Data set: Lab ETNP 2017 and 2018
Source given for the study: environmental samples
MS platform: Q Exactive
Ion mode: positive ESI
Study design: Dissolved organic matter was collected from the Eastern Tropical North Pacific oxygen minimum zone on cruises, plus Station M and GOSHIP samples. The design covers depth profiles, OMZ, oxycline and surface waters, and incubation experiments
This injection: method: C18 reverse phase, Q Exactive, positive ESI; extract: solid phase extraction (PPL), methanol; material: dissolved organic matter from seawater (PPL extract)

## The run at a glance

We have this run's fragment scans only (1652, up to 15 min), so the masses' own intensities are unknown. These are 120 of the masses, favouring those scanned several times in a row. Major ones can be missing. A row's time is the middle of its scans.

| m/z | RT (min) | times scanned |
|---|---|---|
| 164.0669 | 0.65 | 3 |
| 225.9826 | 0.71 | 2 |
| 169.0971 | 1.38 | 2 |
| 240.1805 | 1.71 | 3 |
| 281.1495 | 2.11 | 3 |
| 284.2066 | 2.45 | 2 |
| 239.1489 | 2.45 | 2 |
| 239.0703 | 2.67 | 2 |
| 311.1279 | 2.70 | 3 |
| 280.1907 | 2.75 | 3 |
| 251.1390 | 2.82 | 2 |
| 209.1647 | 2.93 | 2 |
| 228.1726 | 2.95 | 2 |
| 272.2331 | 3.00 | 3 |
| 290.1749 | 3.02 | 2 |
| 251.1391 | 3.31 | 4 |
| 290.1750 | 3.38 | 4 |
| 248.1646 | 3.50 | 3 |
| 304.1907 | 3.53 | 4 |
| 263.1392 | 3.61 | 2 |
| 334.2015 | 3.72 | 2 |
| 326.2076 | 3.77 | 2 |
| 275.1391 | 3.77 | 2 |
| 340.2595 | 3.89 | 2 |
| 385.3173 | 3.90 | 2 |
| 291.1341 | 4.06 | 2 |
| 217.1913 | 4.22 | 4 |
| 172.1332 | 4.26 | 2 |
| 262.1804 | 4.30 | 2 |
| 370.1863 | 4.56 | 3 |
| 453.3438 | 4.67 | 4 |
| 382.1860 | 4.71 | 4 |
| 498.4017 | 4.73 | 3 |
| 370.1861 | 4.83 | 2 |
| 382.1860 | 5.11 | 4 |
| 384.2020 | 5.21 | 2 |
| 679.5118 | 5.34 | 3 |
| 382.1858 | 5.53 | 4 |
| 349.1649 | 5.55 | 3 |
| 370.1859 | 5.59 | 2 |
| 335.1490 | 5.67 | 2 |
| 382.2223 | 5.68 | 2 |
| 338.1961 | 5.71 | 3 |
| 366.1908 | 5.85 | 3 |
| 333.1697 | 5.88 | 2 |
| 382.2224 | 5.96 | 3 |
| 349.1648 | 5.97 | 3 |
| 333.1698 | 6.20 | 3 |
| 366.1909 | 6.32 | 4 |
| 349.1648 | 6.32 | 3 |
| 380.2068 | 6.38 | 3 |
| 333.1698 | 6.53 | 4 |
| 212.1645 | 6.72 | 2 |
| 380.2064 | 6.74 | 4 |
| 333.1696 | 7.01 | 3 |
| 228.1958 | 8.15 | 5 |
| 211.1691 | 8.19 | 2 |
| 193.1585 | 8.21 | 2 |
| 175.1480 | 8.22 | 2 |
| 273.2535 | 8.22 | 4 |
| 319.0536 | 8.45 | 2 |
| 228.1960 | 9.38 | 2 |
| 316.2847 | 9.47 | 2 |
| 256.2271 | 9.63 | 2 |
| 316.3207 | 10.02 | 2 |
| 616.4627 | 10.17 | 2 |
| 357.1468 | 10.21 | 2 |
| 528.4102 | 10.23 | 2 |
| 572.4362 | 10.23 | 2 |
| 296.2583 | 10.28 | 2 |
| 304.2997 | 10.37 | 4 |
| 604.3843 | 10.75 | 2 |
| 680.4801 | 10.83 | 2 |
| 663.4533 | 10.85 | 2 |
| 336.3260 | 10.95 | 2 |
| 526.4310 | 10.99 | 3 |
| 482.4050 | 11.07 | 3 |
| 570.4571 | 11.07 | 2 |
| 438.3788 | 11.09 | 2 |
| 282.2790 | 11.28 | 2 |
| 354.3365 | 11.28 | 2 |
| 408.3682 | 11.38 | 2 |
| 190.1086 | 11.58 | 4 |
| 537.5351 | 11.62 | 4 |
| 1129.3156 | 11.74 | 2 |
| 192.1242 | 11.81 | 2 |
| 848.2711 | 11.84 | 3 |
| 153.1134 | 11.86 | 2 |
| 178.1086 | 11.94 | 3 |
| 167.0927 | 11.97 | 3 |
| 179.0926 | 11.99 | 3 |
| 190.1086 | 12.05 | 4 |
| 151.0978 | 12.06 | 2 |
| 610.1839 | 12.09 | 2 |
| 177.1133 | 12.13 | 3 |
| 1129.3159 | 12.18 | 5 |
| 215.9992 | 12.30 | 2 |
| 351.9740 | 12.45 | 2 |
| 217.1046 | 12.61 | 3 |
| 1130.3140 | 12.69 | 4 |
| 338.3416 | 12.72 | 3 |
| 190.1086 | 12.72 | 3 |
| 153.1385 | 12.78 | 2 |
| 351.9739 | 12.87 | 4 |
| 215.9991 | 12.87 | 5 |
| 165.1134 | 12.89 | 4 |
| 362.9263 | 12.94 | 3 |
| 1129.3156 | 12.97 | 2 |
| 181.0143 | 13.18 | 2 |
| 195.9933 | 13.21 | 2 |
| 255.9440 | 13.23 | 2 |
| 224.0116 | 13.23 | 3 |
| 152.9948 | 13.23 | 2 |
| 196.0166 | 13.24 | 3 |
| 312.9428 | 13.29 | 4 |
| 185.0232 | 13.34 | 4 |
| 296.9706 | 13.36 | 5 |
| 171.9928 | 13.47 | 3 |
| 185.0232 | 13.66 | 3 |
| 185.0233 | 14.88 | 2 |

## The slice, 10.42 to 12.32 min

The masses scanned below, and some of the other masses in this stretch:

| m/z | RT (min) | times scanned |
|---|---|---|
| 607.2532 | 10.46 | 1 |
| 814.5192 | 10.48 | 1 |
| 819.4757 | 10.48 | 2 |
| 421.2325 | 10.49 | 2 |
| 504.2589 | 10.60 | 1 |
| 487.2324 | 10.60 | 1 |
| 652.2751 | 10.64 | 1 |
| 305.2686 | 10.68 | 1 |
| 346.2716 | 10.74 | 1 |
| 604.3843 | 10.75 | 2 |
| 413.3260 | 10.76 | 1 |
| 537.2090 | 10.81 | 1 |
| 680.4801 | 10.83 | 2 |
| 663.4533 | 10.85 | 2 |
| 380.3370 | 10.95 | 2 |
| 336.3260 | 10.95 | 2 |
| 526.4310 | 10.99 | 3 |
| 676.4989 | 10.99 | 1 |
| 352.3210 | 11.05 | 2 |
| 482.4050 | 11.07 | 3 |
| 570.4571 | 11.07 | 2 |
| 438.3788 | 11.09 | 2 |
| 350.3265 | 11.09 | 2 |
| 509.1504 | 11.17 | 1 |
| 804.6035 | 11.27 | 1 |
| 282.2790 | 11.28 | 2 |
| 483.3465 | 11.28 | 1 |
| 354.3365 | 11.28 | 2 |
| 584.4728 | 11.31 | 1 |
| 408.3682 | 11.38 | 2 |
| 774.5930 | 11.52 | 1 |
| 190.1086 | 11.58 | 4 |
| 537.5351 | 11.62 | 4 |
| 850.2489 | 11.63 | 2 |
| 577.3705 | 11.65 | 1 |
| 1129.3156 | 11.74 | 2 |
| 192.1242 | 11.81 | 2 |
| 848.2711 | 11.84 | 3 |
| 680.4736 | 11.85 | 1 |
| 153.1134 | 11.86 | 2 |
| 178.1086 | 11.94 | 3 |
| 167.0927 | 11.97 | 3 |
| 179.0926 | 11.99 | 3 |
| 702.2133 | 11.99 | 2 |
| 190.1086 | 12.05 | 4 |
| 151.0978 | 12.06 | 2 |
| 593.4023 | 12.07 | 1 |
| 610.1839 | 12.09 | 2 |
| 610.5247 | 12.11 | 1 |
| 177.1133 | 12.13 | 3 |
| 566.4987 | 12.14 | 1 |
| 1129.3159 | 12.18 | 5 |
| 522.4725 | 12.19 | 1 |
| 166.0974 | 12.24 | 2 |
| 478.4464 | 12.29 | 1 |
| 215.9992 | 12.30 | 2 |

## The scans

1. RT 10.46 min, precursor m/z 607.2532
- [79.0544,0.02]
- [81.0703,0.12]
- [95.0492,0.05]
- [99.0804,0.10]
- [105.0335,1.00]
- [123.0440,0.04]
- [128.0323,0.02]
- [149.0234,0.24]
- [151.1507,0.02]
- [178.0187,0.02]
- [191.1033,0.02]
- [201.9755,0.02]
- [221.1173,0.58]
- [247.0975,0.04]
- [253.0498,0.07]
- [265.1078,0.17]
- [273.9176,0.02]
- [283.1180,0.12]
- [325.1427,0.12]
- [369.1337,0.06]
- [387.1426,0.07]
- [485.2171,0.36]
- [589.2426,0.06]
Best formula C34H38O10 as [M+H]+; not identified further.
Annotated peaks: 589.2426 = C34H37O9+ (loss of H2O); 485.2171 = C27H33O8+ (loss of C7H6O2); 369.1337 = C21H21O6+; 325.1427 = C20H21O4+; 283.1180 = C14H19O6+; 265.1078 = C14H17O5+; 253.0498 = C15H9O4+; 221.1173 = C13H17O3+; 149.0234 = C8H5O3+; 123.0440 = C7H7O2+; 105.0335 = C7H5O+; 99.0804 = C6H11O+; 95.0492 = C6H7O+; 81.0703 = C6H9+

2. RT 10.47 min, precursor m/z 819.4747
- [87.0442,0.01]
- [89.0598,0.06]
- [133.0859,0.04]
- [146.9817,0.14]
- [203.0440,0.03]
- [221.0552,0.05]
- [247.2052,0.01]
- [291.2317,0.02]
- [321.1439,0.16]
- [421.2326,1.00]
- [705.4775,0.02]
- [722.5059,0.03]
Ion formula C36H78NaO14P2+; adduct and structure open. Likely class: Organic phosphoric acids and derivatives.
Annotated peaks: 421.2326 = C18H39NaO7P+; 321.1439 = C12H27NaO6P+; 221.0552 = C6H15NaO5P+; 89.0598 = C4H9O2+

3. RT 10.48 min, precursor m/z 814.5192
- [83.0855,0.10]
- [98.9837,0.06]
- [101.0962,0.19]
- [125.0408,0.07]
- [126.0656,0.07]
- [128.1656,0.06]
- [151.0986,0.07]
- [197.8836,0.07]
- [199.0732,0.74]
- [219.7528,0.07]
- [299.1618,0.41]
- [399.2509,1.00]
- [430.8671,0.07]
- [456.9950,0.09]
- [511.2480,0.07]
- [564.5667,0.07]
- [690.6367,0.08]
Likely Tri(butoxyethyl)phosphate, CCCCOCCOP(=O)(OCCOCCCC)OCCOCCCC (C18H39O7P, [2M+NH4]+). Likely class: Organic phosphoric acids and derivatives. This ion alone may not settle the call.
Annotated peaks: 399.2509 = C18H40O7P+; 299.1618 = C12H28O6P+ (*OP(=O)(OCCOCCCC)OCCOCCCC); 199.0732 = C6H16O5P+; 101.0962 = C6H13O+ (*CCOCCCC); 98.9837 = H4O4P+; 83.0855 = C6H11+

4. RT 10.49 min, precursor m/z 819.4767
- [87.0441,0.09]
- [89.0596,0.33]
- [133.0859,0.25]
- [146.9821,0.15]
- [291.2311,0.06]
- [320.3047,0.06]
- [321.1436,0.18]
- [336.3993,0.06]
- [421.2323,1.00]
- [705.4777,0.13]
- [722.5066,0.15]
Elutes with scan 3, and together they fit one molecule, C18H39O7P, as [2M+NH4]+ there and [2M+Na]+ here. So this ion is probably C36H78NaO14P2+.
Annotated peaks: 421.2323 = C18H39NaO7P+; 321.1436 = C12H27NaO6P+; 291.2311 = C19H31O2+; 133.0859 = C6H13O3+; 89.0596 = C4H9O2+; 87.0441 = C4H7O2+

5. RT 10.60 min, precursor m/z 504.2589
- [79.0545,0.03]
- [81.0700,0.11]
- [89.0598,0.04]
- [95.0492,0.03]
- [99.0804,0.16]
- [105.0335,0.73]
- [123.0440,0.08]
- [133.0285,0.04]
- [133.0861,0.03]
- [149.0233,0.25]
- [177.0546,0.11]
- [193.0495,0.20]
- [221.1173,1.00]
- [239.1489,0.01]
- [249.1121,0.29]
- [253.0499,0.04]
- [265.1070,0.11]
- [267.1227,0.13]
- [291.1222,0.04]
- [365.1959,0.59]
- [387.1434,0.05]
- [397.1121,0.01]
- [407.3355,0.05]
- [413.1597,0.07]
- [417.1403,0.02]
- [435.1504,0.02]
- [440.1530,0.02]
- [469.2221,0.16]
Ion formula probably C27H38NO8+.
Annotated peaks: 469.2221 = C27H33O7+ (loss of H2O + NH3); 387.1434 = C21H23O7+ (loss of C6H15NO); 365.1959 = C20H29O6+ (loss of C7H9NO2); 267.1227 = C14H19O5+; 265.1070 = C14H17O5+; 249.1121 = C14H17O4+; 221.1173 = C13H17O3+; 193.0495 = C10H9O4+; 177.0546 = C10H9O3+; 149.0233 = C8H5O3+; 133.0285 = C8H5O2+; 123.0440 = C7H7O2+; 105.0335 = C7H5O+; 99.0804 = C6H11O+; 81.0700 = C6H9+

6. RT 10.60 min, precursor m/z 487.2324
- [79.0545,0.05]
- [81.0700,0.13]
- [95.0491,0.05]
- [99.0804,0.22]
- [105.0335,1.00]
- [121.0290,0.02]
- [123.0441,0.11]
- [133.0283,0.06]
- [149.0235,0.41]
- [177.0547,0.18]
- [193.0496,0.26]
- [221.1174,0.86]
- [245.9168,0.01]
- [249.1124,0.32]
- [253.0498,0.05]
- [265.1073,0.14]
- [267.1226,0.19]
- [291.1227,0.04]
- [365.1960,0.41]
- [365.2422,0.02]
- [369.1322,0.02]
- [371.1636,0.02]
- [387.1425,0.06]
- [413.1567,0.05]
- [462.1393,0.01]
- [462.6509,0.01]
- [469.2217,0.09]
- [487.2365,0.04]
Ion formula probably C27H35O8+.
Annotated peaks: 487.2365 = C27H35O8+ (precursor); 469.2217 = C27H33O7+ (loss of H2O); 365.1960 = C20H29O6+ (loss of C7H6O2); 291.1227 = C16H19O5+ (loss of C11H16O3); 267.1226 = C14H19O5+; 265.1073 = C14H17O5+; 253.0498 = C15H9O4+; 249.1124 = C14H17O4+; 221.1174 = C13H17O3+; 193.0496 = C10H9O4+; 177.0547 = C10H9O3+; 149.0235 = C8H5O3+; 133.0283 = C8H5O2+; 123.0441 = C7H7O2+; 105.0335 = C7H5O+; 99.0804 = C6H11O+; 95.0491 = C6H7O+; 81.0700 = C6H9+; 79.0545 = C6H7+

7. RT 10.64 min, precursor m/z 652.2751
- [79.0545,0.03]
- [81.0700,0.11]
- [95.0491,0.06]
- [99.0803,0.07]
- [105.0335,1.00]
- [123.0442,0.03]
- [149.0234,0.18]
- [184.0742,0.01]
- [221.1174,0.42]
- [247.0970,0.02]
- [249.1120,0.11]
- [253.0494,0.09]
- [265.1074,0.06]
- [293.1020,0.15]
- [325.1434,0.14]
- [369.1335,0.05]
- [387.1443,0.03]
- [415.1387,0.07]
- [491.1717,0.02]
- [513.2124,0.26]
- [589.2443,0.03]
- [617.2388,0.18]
Neutral losses: H2O + NH3 to 617.2388. Tentative formulas, best first: C35H42NO11+ 0.57. Assuming C35H42NO11+: fragment formulas: 617.2388 C35H37O10+, 513.2124 C28H33O9+, 415.1387 C22H23O8+, 369.1335 C21H21O6+, 325.1434 C20H21O4+, 293.1020 C15H17O6+, 265.1074 C14H17O5+, 253.0494 C15H9O4+, 249.1120 C14H17O4+, 221.1174 C13H17O3+, 149.0234 C8H5O3+, 105.0335 C7H5O+, 99.0803 C6H11O+, 95.0491 C6H7O+, 81.0700 C6H9+.

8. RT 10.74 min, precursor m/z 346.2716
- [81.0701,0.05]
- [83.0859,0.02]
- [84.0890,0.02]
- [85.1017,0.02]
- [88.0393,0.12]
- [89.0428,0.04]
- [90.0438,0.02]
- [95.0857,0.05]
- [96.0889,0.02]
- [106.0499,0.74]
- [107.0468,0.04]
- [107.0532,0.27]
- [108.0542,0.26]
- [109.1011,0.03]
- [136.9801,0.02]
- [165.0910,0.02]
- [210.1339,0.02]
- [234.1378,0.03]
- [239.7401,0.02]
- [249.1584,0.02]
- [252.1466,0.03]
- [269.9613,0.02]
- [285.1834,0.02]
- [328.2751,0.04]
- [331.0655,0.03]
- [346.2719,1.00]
Ion formula C20H37NNaO2+; adduct and structure open. This ion alone may not settle the call.

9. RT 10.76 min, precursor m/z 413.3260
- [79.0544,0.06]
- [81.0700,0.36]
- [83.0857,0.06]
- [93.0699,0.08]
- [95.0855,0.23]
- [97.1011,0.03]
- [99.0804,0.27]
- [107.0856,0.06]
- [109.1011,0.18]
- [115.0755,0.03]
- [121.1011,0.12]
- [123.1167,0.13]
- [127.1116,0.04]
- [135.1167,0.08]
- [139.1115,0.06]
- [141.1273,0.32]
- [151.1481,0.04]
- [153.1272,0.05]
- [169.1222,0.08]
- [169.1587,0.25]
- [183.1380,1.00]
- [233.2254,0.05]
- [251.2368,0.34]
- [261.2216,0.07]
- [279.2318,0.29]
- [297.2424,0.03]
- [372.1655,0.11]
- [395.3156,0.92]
Likely formula C24H44O5 ([M+H]+, ion C24H45O5+).
Annotated peaks: 395.3156 = C24H43O4+ (loss of H2O); 279.2318 = C18H31O2+ (loss of C6H14O3); 251.2368 = C17H31O+ (loss of C7H14O4); 183.1380 = C11H19O2+; 169.1587 = C11H21O+; 169.1222 = C10H17O2+; 153.1272 = C10H17O+; 151.1481 = C11H19+; 141.1273 = C9H17O+; 139.1115 = C9H15O+; 135.1167 = C10H15+; 123.1167 = C9H15+; 121.1011 = C9H13+; 109.1011 = C8H13+; 107.0856 = C8H11+; 99.0804 = C6H11O+; 95.0855 = C7H11+; 93.0699 = C7H9+; 83.0857 = C6H11+; 81.0700 = C6H9+; 79.0544 = C6H7+

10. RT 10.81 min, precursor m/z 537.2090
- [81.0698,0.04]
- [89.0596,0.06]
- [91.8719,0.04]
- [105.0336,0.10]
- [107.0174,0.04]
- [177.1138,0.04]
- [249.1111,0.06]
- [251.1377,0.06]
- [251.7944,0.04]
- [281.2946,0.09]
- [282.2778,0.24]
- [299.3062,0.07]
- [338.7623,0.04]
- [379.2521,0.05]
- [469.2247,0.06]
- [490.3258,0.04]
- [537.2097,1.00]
Fragments with one fitting formula: 89.0596 C4H9O2+, 81.0698 C6H9+. Often a marker: 89.0596 (polyethylene glycol unit); isomers are possible.

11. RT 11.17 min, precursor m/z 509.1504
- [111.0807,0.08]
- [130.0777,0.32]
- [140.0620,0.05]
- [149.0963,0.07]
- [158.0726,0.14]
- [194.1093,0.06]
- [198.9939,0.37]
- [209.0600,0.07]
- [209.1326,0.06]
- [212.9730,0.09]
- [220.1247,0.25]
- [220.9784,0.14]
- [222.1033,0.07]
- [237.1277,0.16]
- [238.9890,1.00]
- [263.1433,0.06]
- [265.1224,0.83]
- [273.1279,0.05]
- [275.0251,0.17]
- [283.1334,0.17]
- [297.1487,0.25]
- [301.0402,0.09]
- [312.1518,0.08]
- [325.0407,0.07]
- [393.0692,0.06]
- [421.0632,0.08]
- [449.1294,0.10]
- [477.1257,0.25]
Reads as calcium adduct ion (CaC15H32N3O12Na+).

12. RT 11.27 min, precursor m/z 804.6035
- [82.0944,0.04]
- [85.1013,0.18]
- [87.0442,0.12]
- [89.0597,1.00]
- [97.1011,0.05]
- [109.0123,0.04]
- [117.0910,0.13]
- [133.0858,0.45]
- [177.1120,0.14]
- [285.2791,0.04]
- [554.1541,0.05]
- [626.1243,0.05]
Likely formula C40H82O14 ([M+NH4]+, ion C40H86NO14+). Likely class: Organooxygen compounds.
Annotated peaks: 285.2791 = C18H37O2+; 177.1120 = C8H17O4+; 133.0858 = C6H13O3+; 117.0910 = C6H13O2+; 109.0123 = C2H5O5+; 97.1011 = C7H13+; 89.0597 = C4H9O2+; 87.0442 = C4H7O2+; 85.1013 = C6H13+
Chance of each structure for C40H82O14 [M+NH4]+: CCCCCCCCCCCCCCOCCOCCOCCOCCOCCOCCOCCOCCOCCOCCOCCOCCOCCO: 0.49; not listed: 0.51

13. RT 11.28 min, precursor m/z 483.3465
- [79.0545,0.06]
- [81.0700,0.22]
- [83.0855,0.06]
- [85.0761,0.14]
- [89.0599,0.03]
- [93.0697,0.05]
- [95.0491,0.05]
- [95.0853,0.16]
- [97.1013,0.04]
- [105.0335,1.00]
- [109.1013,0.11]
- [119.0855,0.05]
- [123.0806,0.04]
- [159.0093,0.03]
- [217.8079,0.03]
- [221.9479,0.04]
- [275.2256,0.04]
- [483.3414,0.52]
Tentative formulas, best first: C31H47O4+ 0.88. The first would be C31H46O4 as [M+H]+. Assuming C31H47O4+: fragments: 119.0855 C9H11+, 109.1013 C8H13+, 105.0335 C7H5O+, 95.0853 C7H11+, 95.0491 C6H7O+, 93.0697 C7H9+, 83.0855 C6H11+, 81.0700 C6H9+, 79.0545 C6H7+.

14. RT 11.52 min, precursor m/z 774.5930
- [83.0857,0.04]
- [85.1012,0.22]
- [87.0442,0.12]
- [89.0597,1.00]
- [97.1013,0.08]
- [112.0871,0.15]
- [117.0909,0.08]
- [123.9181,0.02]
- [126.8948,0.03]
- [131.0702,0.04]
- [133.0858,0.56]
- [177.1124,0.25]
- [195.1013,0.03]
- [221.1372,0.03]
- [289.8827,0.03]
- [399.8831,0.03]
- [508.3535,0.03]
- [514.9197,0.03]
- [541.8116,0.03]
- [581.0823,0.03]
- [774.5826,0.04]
Likely formula C39H80O13 ([M+NH4]+, ion C39H84NO13+).
Annotated peaks: 177.1124 = C8H17O4+; 133.0858 = C6H13O3+; 117.0909 = C6H13O2+; 97.1013 = C7H13+; 89.0597 = C4H9O2+; 87.0442 = C4H7O2+; 85.1012 = C6H13+; 83.0857 = C6H11+
Chance of each structure for C39H80O13 [M+NH4]+: CCCCCCCCCCCCCCCOCCOCCOCCOCCOCCOCCOCCOCCOCCOCCOCCOCCO: 0.49; not listed: 0.51

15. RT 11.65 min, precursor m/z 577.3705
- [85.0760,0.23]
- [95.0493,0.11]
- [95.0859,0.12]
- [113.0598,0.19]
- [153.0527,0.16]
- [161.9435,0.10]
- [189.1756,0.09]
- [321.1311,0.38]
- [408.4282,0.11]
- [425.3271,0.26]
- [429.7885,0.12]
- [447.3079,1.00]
Fragments with one fitting formula: 113.0598 C6H9O2+, 95.0859 C7H11+, 95.0493 C6H7O+, 85.0760 C4H9N2+.

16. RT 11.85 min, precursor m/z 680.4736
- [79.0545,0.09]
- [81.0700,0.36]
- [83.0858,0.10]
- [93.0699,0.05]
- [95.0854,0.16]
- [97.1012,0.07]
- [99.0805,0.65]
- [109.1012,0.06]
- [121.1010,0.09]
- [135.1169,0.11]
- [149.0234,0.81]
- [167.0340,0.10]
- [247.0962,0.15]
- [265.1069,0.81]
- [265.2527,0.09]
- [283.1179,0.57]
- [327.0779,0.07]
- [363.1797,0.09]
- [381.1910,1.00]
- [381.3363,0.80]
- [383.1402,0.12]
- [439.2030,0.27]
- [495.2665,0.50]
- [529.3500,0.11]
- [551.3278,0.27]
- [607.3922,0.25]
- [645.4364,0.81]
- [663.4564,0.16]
Likely formula C38H62O9 ([M+NH4]+, ion C38H66NO9+).
Annotated peaks: 645.4364 = C38H61O8+ (loss of H2O + NH3); 381.3363 = C24H45O3+; 381.1910 = C20H29O7+; 363.1797 = C20H27O6+; 283.1179 = C14H19O6+; 265.2527 = C18H33O+; 265.1069 = C14H17O5+; 247.0962 = C14H15O4+; 167.0340 = C8H7O4+; 149.0234 = C8H5O3+; 135.1169 = C10H15+; 121.1010 = C9H13+; 109.1012 = C8H13+; 99.0805 = C6H11O+; 97.1012 = C7H13+; 95.0854 = C7H11+; 93.0699 = C7H9+; 83.0858 = C6H11+; 81.0700 = C6H9+; 79.0545 = C6H7+

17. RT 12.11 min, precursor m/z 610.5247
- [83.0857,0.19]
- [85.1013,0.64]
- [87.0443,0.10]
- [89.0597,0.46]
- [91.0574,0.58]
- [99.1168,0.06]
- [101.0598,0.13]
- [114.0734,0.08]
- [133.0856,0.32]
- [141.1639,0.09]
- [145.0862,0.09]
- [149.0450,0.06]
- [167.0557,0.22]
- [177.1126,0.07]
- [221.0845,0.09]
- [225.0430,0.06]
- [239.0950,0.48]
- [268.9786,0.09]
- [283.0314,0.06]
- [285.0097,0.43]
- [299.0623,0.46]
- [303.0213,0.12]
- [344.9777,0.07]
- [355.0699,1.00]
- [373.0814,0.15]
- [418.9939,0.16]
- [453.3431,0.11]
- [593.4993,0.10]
Likely siloxane background ion.

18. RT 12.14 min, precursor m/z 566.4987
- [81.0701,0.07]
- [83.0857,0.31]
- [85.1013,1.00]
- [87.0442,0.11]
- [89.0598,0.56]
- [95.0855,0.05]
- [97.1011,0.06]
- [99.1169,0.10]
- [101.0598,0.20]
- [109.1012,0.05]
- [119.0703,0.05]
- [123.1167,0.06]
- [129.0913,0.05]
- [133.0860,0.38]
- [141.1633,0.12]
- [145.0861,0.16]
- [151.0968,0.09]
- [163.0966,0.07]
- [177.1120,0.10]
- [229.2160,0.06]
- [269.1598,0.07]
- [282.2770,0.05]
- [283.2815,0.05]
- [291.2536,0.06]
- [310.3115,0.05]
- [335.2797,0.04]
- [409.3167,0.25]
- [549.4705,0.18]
Likely formula C31H64O7 ([M+NH4]+, ion C31H68NO7+).
Annotated peaks: 409.3167 = C21H45O7+ (loss of C10H23N); 335.2797 = C18H39O5+; 310.3115 = C20H40NO+; 291.2536 = C16H35O4+; 269.1598 = C11H25O7+; 229.2160 = C14H29O2+; 163.0966 = C7H15O4+; 151.0968 = C6H15O4+; 145.0861 = C7H13O3+; 141.1633 = C10H21+; 129.0913 = C7H13O2+; 123.1167 = C9H15+; 119.0703 = C5H11O3+; 109.1012 = C8H13+; 101.0598 = C5H9O2+; 99.1169 = C7H15+; 97.1011 = C7H13+; 95.0855 = C7H11+; 87.0442 = C4H7O2+; 85.1013 = C6H13+; 83.0857 = C6H11+; 81.0701 = C6H9+
Chance of each structure for C31H64O7 [M+NH4]+: CCCCCCCCCCCCCOCCOCCOCCOCCOCCOCCOCCCCCC: 0.20; CCCCCCCCCCCCCCCOCCOCCOCCOCCOCCOCCOCCCC: 0.13; CCCCCCCCCCCCOCCOCCOCCOCCOCCOCCOCCCCCCC: 0.03; not listed: 0.64

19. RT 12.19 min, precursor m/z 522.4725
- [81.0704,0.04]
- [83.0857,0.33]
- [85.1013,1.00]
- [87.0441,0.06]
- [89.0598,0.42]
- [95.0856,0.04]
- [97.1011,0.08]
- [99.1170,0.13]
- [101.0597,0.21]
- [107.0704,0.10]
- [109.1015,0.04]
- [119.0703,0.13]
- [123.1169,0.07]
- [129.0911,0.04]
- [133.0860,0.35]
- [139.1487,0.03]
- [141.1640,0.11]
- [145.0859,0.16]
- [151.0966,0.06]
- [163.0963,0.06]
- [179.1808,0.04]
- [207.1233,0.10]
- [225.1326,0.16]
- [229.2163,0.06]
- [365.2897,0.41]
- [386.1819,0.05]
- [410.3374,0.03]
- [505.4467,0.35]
Ion formula probably C29H64NO6+.
Annotated peaks: 505.4467 = C29H61O6+ (loss of NH3); 365.2897 = C19H41O6+ (loss of C10H23N); 229.2163 = C14H29O2+; 225.1326 = C9H21O6+; 207.1233 = C9H19O5+; 163.0963 = C7H15O4+; 151.0966 = C6H15O4+; 145.0859 = C7H13O3+; 141.1640 = C10H21+; 129.0911 = C7H13O2+; 123.1169 = C9H15+; 119.0703 = C5H11O3+; 109.1015 = C8H13+; 107.0704 = C4H11O3+; 101.0597 = C5H9O2+; 99.1170 = C7H15+; 97.1011 = C7H13+; 95.0856 = C7H11+; 87.0441 = C4H7O2+; 85.1013 = C6H13+; 83.0857 = C6H11+; 81.0704 = C6H9+

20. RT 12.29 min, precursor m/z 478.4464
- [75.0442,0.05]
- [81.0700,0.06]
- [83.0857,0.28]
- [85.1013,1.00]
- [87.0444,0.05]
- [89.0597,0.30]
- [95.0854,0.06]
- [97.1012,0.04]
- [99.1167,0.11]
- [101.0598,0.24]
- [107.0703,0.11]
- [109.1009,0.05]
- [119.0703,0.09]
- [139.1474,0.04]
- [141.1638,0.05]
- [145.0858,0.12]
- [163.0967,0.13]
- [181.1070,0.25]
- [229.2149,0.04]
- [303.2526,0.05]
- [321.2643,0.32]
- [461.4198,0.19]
Ion formula probably C27H60NO5+.
Annotated peaks: 461.4198 = C27H57O5+ (loss of NH3); 321.2643 = C17H37O5+ (loss of C10H23N); 181.1070 = C7H17O5+; 163.0967 = C7H15O4+; 145.0858 = C7H13O3+; 141.1638 = C10H21+; 119.0703 = C5H11O3+; 109.1009 = C8H13+; 107.0703 = C4H11O3+; 101.0598 = C5H9O2+; 99.1167 = C7H15+; 97.1012 = C7H13+; 95.0854 = C7H11+; 87.0444 = C4H7O2+; 85.1013 = C6H13+; 83.0857 = C6H11+; 81.0700 = C6H9+; 75.0442 = C3H7O2+

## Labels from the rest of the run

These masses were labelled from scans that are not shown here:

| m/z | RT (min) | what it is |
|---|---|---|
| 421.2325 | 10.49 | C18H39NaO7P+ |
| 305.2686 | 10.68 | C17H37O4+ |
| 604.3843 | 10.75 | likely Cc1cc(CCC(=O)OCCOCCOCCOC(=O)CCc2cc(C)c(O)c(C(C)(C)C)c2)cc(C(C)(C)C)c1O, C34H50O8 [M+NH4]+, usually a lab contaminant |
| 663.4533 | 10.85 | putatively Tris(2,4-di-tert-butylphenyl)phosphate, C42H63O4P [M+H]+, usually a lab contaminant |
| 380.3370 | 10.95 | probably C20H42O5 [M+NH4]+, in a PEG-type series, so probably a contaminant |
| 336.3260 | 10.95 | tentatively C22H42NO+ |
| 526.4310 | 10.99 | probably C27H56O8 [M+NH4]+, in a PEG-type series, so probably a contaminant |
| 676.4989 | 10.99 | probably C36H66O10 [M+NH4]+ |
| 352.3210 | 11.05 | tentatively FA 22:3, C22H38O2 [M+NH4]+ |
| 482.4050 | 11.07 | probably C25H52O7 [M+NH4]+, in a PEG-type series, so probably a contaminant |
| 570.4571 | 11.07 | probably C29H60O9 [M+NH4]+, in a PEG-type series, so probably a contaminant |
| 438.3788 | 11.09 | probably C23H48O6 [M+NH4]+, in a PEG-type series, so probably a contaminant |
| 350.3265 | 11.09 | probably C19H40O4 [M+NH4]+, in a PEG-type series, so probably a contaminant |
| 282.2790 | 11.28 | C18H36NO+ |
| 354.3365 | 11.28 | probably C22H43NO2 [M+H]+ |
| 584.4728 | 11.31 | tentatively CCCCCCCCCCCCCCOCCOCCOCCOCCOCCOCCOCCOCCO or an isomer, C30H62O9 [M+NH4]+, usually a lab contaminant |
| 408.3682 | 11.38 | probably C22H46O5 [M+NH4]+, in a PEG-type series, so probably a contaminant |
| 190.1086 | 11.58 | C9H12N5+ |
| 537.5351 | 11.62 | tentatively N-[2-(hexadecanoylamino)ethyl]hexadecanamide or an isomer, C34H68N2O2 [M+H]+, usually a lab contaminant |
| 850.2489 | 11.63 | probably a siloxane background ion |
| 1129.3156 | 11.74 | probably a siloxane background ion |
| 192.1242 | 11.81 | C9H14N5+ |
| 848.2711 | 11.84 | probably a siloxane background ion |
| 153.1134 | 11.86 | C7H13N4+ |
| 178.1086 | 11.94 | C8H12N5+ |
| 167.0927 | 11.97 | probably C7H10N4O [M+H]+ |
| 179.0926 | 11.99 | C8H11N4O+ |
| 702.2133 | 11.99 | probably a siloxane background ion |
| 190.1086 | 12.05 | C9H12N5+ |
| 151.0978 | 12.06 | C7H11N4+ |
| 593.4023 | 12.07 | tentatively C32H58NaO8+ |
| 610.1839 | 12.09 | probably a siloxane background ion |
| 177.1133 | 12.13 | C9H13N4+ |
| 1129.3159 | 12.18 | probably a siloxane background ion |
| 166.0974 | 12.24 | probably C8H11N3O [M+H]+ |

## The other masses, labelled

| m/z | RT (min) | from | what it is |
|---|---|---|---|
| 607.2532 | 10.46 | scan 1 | probably C34H38O10 [M+H]+ |
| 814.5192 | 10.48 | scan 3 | likely Tri(butoxyethyl)phosphate, C18H39O7P [2M+NH4]+, usually a lab contaminant |
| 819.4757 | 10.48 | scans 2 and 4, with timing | probably [2M+Na]+ of the molecule that gives 814.5192 (likely Tri(butoxyethyl)phosphate), usually a lab contaminant |
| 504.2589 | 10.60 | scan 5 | tentatively C27H38NO8+ |
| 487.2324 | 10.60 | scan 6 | tentatively C27H35O8+ |
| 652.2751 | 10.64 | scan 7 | unlabelled |
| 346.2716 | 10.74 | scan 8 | probably C20H37NNaO2+ |
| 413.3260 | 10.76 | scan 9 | probably C24H44O5 [M+H]+ |
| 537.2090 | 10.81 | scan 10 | unlabelled |
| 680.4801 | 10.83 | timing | probably [M+NH4]+ of the molecule that gives 663.4533 (putatively Tris(2,4-di-tert-butylphenyl)phosphate), usually a lab contaminant |
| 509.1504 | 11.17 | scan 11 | probably a calcium adduct ion |
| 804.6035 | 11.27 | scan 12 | probably C40H82O14 [M+NH4]+ |
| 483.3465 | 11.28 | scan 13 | unlabelled |
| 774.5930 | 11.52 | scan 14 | probably C39H80O13 [M+NH4]+, in a PEG-type series, so probably a contaminant |
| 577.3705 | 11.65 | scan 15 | unlabelled |
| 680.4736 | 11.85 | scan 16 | probably C38H62O9 [M+NH4]+ |
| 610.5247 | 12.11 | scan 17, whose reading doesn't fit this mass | unlabelled |
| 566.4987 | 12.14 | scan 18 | probably C31H64O7 [M+NH4]+ |
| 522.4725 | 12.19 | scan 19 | tentatively C29H64NO6+ |
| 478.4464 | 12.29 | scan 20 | tentatively C27H60NO5+ |
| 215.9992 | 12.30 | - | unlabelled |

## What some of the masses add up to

- At 10.48 min, 2 masses probably come from one molecule, likely Tri(butoxyethyl)phosphate (C18H39O7P), usually a lab contaminant: 814.5192 [2M+NH4]+ and 819.4757 [2M+Na]+.
- At 10.85 min, 2 masses probably come from one molecule, putatively Tris(2,4-di-tert-butylphenyl)phosphate (C42H63O4P), usually a lab contaminant: 663.4533 [M+H]+ and 680.4801 [M+NH4]+.